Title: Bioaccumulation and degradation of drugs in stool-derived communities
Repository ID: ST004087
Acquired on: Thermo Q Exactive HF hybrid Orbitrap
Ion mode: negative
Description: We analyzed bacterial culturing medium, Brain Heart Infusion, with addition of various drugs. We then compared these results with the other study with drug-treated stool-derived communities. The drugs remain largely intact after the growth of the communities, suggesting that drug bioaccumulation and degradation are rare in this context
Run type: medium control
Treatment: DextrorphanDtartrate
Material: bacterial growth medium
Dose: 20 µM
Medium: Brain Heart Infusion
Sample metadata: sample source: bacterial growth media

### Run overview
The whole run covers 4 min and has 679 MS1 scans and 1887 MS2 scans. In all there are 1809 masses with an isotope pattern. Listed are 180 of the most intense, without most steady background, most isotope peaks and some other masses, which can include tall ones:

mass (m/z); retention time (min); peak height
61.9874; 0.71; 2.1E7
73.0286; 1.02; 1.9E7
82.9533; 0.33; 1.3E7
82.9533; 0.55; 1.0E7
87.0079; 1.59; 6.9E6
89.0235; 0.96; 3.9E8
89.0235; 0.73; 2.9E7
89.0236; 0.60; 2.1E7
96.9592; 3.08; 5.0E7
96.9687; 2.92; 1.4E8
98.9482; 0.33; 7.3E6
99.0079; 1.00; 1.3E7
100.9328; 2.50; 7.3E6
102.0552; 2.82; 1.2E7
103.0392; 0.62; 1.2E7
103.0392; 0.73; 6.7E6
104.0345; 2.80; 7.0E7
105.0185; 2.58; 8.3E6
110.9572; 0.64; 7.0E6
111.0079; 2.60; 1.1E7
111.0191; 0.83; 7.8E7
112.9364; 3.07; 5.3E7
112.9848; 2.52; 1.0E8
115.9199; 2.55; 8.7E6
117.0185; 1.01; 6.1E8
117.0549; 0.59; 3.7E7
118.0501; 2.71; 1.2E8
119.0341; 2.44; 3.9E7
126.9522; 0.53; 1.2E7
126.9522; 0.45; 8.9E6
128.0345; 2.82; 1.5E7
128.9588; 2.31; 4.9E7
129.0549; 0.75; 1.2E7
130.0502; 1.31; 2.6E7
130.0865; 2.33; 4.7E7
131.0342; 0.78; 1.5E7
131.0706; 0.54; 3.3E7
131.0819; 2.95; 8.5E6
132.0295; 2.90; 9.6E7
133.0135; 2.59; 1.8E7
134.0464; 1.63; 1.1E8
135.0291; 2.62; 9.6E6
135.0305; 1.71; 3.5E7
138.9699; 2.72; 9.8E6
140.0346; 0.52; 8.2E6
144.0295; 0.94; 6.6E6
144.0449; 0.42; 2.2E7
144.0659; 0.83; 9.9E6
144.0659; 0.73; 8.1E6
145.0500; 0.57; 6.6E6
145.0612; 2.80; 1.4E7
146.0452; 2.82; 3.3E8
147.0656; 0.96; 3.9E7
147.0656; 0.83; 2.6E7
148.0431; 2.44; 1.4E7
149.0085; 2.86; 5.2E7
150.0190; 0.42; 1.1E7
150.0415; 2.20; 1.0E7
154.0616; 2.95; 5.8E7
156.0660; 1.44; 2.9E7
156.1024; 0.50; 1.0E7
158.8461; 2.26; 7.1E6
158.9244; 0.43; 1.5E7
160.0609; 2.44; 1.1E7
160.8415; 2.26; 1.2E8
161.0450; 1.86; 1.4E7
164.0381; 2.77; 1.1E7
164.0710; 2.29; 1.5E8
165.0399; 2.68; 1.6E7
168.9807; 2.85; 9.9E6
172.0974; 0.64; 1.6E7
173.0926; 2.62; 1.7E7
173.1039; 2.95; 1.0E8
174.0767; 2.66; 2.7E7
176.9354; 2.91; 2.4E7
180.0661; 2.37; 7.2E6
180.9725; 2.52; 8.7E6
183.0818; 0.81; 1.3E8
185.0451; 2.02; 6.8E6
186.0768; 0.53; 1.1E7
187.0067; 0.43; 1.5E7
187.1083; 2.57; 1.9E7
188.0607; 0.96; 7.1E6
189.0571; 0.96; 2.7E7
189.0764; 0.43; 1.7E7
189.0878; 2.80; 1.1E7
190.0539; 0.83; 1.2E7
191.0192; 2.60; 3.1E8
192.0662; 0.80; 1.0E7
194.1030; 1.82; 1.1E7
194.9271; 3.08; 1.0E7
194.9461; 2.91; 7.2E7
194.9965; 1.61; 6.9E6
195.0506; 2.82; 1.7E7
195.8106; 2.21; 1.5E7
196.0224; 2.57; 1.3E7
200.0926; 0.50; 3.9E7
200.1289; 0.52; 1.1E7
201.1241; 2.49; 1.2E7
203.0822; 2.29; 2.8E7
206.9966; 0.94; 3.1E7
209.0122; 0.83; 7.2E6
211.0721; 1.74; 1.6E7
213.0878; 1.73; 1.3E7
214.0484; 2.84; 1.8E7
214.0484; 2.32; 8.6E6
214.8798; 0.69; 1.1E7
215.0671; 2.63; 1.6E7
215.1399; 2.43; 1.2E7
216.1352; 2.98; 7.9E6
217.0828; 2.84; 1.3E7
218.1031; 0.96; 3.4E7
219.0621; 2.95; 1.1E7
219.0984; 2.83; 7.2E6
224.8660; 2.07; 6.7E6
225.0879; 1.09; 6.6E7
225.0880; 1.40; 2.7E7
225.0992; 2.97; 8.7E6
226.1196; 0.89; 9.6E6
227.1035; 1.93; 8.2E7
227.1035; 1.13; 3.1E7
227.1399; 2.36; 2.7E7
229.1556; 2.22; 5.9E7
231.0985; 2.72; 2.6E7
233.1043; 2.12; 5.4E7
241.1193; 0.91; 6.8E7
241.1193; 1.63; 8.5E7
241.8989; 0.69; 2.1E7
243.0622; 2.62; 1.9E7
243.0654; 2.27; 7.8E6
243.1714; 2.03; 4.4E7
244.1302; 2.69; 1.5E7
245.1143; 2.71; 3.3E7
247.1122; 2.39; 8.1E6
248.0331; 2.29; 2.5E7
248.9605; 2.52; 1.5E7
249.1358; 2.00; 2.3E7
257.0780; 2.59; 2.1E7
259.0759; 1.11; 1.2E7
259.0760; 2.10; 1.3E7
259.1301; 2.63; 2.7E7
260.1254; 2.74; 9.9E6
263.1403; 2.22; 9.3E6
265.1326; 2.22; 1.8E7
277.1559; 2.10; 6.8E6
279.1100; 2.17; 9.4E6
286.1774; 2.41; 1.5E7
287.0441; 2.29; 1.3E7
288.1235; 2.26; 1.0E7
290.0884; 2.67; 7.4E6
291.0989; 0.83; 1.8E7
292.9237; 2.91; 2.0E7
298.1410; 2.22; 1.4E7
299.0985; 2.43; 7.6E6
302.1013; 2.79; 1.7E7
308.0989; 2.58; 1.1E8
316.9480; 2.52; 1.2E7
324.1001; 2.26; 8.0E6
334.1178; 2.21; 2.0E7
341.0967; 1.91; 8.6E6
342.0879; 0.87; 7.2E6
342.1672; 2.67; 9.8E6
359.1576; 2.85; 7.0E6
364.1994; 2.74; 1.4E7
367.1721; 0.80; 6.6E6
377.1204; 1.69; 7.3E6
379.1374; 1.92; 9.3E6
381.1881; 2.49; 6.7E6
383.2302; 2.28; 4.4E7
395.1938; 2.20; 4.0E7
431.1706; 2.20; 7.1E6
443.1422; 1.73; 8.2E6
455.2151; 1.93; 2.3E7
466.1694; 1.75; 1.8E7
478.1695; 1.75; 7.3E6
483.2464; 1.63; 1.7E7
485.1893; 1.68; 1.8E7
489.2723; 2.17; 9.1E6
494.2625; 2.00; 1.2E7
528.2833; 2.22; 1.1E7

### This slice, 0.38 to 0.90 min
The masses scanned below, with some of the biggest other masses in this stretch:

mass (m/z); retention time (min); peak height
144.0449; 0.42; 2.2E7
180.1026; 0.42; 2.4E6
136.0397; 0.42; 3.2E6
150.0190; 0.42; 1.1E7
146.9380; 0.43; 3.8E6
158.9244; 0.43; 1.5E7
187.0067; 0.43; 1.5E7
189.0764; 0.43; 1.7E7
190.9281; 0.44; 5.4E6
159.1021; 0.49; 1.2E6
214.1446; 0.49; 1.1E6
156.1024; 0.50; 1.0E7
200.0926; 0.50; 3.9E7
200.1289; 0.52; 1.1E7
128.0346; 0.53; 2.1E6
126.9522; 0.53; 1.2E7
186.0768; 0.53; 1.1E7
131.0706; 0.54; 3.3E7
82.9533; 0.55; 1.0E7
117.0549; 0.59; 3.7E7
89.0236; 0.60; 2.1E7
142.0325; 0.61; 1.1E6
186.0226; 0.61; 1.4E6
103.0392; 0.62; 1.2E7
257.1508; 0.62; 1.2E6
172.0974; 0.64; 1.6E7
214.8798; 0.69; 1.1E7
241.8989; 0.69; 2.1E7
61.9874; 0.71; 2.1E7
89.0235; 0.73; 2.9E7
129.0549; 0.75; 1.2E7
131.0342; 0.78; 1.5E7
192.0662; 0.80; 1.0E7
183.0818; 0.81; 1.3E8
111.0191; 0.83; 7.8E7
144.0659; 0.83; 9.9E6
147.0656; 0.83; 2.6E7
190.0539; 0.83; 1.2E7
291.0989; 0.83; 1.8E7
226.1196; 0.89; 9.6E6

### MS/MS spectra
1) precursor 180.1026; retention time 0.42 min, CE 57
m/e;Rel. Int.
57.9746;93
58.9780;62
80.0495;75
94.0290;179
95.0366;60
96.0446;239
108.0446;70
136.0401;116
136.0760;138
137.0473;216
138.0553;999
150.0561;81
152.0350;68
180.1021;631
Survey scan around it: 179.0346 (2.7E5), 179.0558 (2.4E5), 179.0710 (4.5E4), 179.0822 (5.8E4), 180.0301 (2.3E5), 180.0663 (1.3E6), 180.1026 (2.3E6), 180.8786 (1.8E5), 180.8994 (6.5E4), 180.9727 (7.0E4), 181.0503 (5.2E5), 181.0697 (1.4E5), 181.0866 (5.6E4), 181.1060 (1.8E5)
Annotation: Ion C10H14NO2-, likely [M-H]- of C10H15NO2; structure open.
Assigned peaks:
- 80.0495 C5H6N-
- 94.0290 C5H4NO- (C5H10O lost)
- 96.0446 C5H6NO- (C5H8O lost)
- 108.0446 C6H6NO- (C4H8O lost)
- 136.0401 C7H6NO2- (C3H8 lost)
- 136.0760 C8H10NO- (C2H4O lost)
- 138.0553 C7H8NO2- (C3H6 lost)
- 150.0561 C8H8NO2- (C2H6 lost)
- 180.1021 C10H14NO2- precursor

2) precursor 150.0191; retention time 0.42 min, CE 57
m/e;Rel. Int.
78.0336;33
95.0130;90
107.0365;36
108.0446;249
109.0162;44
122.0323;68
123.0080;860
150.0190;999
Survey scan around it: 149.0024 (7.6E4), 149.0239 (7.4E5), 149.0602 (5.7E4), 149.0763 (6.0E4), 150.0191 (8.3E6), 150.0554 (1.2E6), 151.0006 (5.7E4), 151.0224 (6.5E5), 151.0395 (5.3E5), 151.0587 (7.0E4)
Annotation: Tentative composition C7H4NO3-.
Candidates for C7H5NO3 [M-H]-, with the chance of each:
- N-(3,6-dioxocyclohexa-1,4-dien-1-yl)formamide, O=CNC1=CC(=O)C=CC1=O (0.07)
- 1,3-benzoxazole-4,7-diol, Oc1ccc(O)c2ocnc12 (0.06)
- O=CNC1=CC(=O)C(=O)C=C1 (in silico) (0.05)
- 1,3-benzoxazole-6,7-diol, Oc1ccc2ncoc2c1O (0.03)
- something else (0.79)
Assigned peaks:
- 95.0130 C5H3O2- (C2HNO lost)
- 150.0190 C7H4NO3- precursor

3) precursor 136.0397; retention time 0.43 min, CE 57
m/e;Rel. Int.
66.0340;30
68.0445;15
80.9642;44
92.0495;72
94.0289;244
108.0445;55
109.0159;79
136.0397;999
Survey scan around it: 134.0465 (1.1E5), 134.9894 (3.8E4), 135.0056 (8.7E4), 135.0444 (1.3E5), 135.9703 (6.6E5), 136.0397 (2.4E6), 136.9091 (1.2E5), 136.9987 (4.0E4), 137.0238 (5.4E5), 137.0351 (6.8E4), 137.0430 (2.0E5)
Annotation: Ion C7H6NO2-, likely [M-H]- of C7H7NO2; structure open.
Assigned peaks:
- 66.0340 C4H4N- (C3H2O2 lost)
- 92.0495 C6H6N- (CO2 lost)
- 94.0289 C5H4NO- (C2H2O lost)
- 108.0445 C6H6NO- (CO lost)
- 136.0397 C7H6NO2- precursor

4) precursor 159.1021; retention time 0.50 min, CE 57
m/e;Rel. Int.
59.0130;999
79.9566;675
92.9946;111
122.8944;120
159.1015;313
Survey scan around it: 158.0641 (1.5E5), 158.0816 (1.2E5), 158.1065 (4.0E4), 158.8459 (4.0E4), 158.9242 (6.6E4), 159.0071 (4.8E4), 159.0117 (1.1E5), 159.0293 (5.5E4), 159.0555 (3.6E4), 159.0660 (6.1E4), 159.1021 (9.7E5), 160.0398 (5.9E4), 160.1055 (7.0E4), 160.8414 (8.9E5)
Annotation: The ion is C8H15O3-.
Candidates for C8H16O3 [M-H]-, with the chance of each:
- 3-Hydroxyoctanoic acid, CCCCCC(O)CC(=O)O (0.35)
- something else (0.65)
Assigned peaks:
- 59.0130 C2H3O2-
- 159.1015 C8H15O3- precursor

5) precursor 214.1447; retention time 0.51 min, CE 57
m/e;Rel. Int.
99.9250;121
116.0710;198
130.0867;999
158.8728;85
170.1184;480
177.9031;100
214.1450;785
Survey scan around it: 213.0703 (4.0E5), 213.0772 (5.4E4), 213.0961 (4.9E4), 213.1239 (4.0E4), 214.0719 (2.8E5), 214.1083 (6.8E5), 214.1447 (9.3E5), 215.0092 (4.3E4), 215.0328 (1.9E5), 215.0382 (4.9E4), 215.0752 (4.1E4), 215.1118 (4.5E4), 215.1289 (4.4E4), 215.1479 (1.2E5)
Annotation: Ion C11H20NO3-, likely [M-H]- of C11H21NO3; structure open. Likely class: Carboxylic acids and derivatives.
Assigned peaks:
- 116.0710 C5H10NO2- (C6H10O lost)
- 130.0867 C6H12NO2- (C5H8O lost)
- 170.1184 C9H16NO2- (C2H4O lost)
- 214.1450 C11H20NO3- precursor

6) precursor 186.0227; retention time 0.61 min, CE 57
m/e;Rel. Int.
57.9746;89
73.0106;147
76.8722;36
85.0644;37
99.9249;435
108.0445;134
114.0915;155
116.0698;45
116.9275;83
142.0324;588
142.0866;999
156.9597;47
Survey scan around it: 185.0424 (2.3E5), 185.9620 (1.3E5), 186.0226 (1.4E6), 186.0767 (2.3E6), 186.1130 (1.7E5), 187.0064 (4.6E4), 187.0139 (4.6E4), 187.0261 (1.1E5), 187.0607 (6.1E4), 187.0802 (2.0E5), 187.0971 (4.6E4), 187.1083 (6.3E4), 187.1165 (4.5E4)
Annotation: Tentative composition C7H8NO3S-. Some main peaks are unassigned, so the spectrum may be mixed. The spectrum may be mixed.

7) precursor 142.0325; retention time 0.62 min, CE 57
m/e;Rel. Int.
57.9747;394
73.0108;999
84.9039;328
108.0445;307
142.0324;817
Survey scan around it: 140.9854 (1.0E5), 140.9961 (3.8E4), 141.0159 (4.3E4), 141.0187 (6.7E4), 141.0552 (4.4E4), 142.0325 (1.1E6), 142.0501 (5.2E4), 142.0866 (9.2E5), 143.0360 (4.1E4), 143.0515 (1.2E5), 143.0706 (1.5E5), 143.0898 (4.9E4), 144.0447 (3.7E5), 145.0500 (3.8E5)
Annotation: The ion is C6H8NOS-.
Assigned peaks:
- 57.9747 CNS- (C5H8O lost)
- 73.0108 C3H5S- (C3H3NO lost)
- 108.0445 C6H6NO- (H2S lost)
- 142.0324 C6H8NOS- precursor

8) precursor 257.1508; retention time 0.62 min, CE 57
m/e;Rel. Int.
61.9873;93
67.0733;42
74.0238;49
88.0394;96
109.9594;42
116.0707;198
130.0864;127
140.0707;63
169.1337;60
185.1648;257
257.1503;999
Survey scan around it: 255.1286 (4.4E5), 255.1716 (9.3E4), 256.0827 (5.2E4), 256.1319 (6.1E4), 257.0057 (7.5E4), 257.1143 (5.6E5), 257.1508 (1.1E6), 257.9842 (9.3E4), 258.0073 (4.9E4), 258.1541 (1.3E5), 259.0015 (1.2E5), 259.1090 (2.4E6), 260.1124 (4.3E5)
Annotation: The ion is C12H21N2O4-. Likely class: Carboxylic acids and derivatives.
Assigned peaks:
- 74.0238 C2H4NO2-
- 88.0394 C3H6NO2-
- 116.0707 C5H10NO2-
- 130.0864 C6H12NO2-
- 140.0707 C7H10NO2-
- 169.1337 C9H17N2O- (C3H4O3 lost)
- 185.1648 C10H21N2O- (C2O3 lost)
- 257.1503 C12H21N2O4- precursor

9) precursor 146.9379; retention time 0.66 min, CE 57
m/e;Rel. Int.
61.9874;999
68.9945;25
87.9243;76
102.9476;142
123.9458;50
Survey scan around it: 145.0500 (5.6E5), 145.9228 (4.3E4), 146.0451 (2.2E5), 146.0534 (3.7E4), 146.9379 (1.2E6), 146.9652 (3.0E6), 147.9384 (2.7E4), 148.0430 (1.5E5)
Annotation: Likely inorganic or metal-containing ion. This scan alone may not settle the call. The spectrum may be mixed.

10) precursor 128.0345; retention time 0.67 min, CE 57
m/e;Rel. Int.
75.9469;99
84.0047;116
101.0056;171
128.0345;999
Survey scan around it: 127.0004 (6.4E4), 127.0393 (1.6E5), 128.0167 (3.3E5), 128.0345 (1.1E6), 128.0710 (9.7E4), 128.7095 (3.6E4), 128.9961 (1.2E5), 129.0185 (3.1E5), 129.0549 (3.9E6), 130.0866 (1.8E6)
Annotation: Tentative composition C5H6NO3-. This scan alone may not settle the call.

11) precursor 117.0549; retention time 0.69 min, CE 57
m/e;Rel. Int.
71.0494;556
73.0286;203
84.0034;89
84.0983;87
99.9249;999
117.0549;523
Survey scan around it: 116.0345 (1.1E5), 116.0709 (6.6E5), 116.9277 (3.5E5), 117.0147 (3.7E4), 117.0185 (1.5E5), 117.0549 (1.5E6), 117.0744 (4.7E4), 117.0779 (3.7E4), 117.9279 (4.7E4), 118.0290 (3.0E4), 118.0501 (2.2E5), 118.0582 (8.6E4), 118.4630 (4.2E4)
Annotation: The ion is C5H9O3-.

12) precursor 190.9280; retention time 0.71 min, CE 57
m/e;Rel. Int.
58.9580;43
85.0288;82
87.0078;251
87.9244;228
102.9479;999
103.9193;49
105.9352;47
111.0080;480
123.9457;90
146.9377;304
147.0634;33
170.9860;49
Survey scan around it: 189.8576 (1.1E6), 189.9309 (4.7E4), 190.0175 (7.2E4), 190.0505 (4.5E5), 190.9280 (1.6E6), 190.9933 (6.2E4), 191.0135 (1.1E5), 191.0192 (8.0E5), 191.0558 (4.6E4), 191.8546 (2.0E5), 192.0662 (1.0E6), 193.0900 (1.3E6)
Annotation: Likely inorganic or metal-containing ion.

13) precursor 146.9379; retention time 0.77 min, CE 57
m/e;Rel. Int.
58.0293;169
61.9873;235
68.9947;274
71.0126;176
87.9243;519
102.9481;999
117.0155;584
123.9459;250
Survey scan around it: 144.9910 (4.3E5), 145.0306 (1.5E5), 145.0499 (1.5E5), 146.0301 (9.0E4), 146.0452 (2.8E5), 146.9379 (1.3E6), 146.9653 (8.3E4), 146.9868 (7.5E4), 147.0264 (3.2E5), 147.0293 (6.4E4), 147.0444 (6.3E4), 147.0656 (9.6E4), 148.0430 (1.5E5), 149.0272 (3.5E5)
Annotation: Likely inorganic or metal-containing ion.

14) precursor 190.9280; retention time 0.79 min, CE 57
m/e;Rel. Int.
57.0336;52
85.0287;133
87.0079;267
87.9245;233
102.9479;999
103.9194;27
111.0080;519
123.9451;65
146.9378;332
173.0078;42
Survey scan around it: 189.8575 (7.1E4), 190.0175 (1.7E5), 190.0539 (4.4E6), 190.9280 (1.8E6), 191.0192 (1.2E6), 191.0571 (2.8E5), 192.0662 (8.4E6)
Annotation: Likely inorganic or metal-containing ion.

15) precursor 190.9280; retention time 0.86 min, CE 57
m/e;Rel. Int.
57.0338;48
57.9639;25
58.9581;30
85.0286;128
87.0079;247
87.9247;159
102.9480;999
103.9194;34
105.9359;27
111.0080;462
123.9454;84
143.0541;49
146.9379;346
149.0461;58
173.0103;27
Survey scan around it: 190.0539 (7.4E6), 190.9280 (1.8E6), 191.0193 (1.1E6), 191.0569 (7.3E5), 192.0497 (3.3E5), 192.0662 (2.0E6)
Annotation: Likely inorganic or metal-containing ion. The spectrum may be mixed.

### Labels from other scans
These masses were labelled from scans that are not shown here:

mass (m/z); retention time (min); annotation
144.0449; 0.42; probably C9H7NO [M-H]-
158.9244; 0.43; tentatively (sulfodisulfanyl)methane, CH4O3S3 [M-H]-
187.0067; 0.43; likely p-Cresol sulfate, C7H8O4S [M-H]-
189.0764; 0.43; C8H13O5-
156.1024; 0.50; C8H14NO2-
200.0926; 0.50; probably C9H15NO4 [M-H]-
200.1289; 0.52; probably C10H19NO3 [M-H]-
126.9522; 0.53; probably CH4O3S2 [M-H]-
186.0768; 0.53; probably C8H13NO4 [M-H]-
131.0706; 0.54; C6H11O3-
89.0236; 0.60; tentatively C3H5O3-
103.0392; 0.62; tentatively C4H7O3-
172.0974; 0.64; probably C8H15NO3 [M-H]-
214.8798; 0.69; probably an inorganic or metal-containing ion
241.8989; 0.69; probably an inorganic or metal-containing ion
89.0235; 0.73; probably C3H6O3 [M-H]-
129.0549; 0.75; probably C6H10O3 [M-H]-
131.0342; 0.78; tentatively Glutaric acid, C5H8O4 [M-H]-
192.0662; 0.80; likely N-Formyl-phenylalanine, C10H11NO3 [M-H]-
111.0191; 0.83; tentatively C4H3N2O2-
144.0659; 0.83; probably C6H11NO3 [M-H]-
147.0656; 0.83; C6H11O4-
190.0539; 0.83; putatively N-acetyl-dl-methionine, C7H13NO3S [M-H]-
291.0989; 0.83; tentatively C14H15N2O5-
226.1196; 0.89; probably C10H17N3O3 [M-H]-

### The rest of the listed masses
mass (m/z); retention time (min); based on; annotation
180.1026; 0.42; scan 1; probably C10H15NO2 [M-H]-
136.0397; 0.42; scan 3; probably C7H7NO2 [M-H]-
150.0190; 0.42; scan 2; tentatively C7H4NO3-
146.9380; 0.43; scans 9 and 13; probably an inorganic or metal-containing ion
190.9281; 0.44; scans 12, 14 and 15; probably an inorganic or metal-containing ion
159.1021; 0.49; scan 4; C8H15O3-
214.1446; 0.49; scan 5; probably C11H21NO3 [M-H]-
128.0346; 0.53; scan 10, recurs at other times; tentatively C5H6NO3- (perhaps background, or a peak's tail)
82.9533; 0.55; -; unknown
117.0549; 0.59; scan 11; probably C5H9O3-
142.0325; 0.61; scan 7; C6H8NOS-
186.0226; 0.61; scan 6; tentatively C7H8NO3S- (the spectrum may be mixed)
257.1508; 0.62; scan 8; C12H21N2O4-
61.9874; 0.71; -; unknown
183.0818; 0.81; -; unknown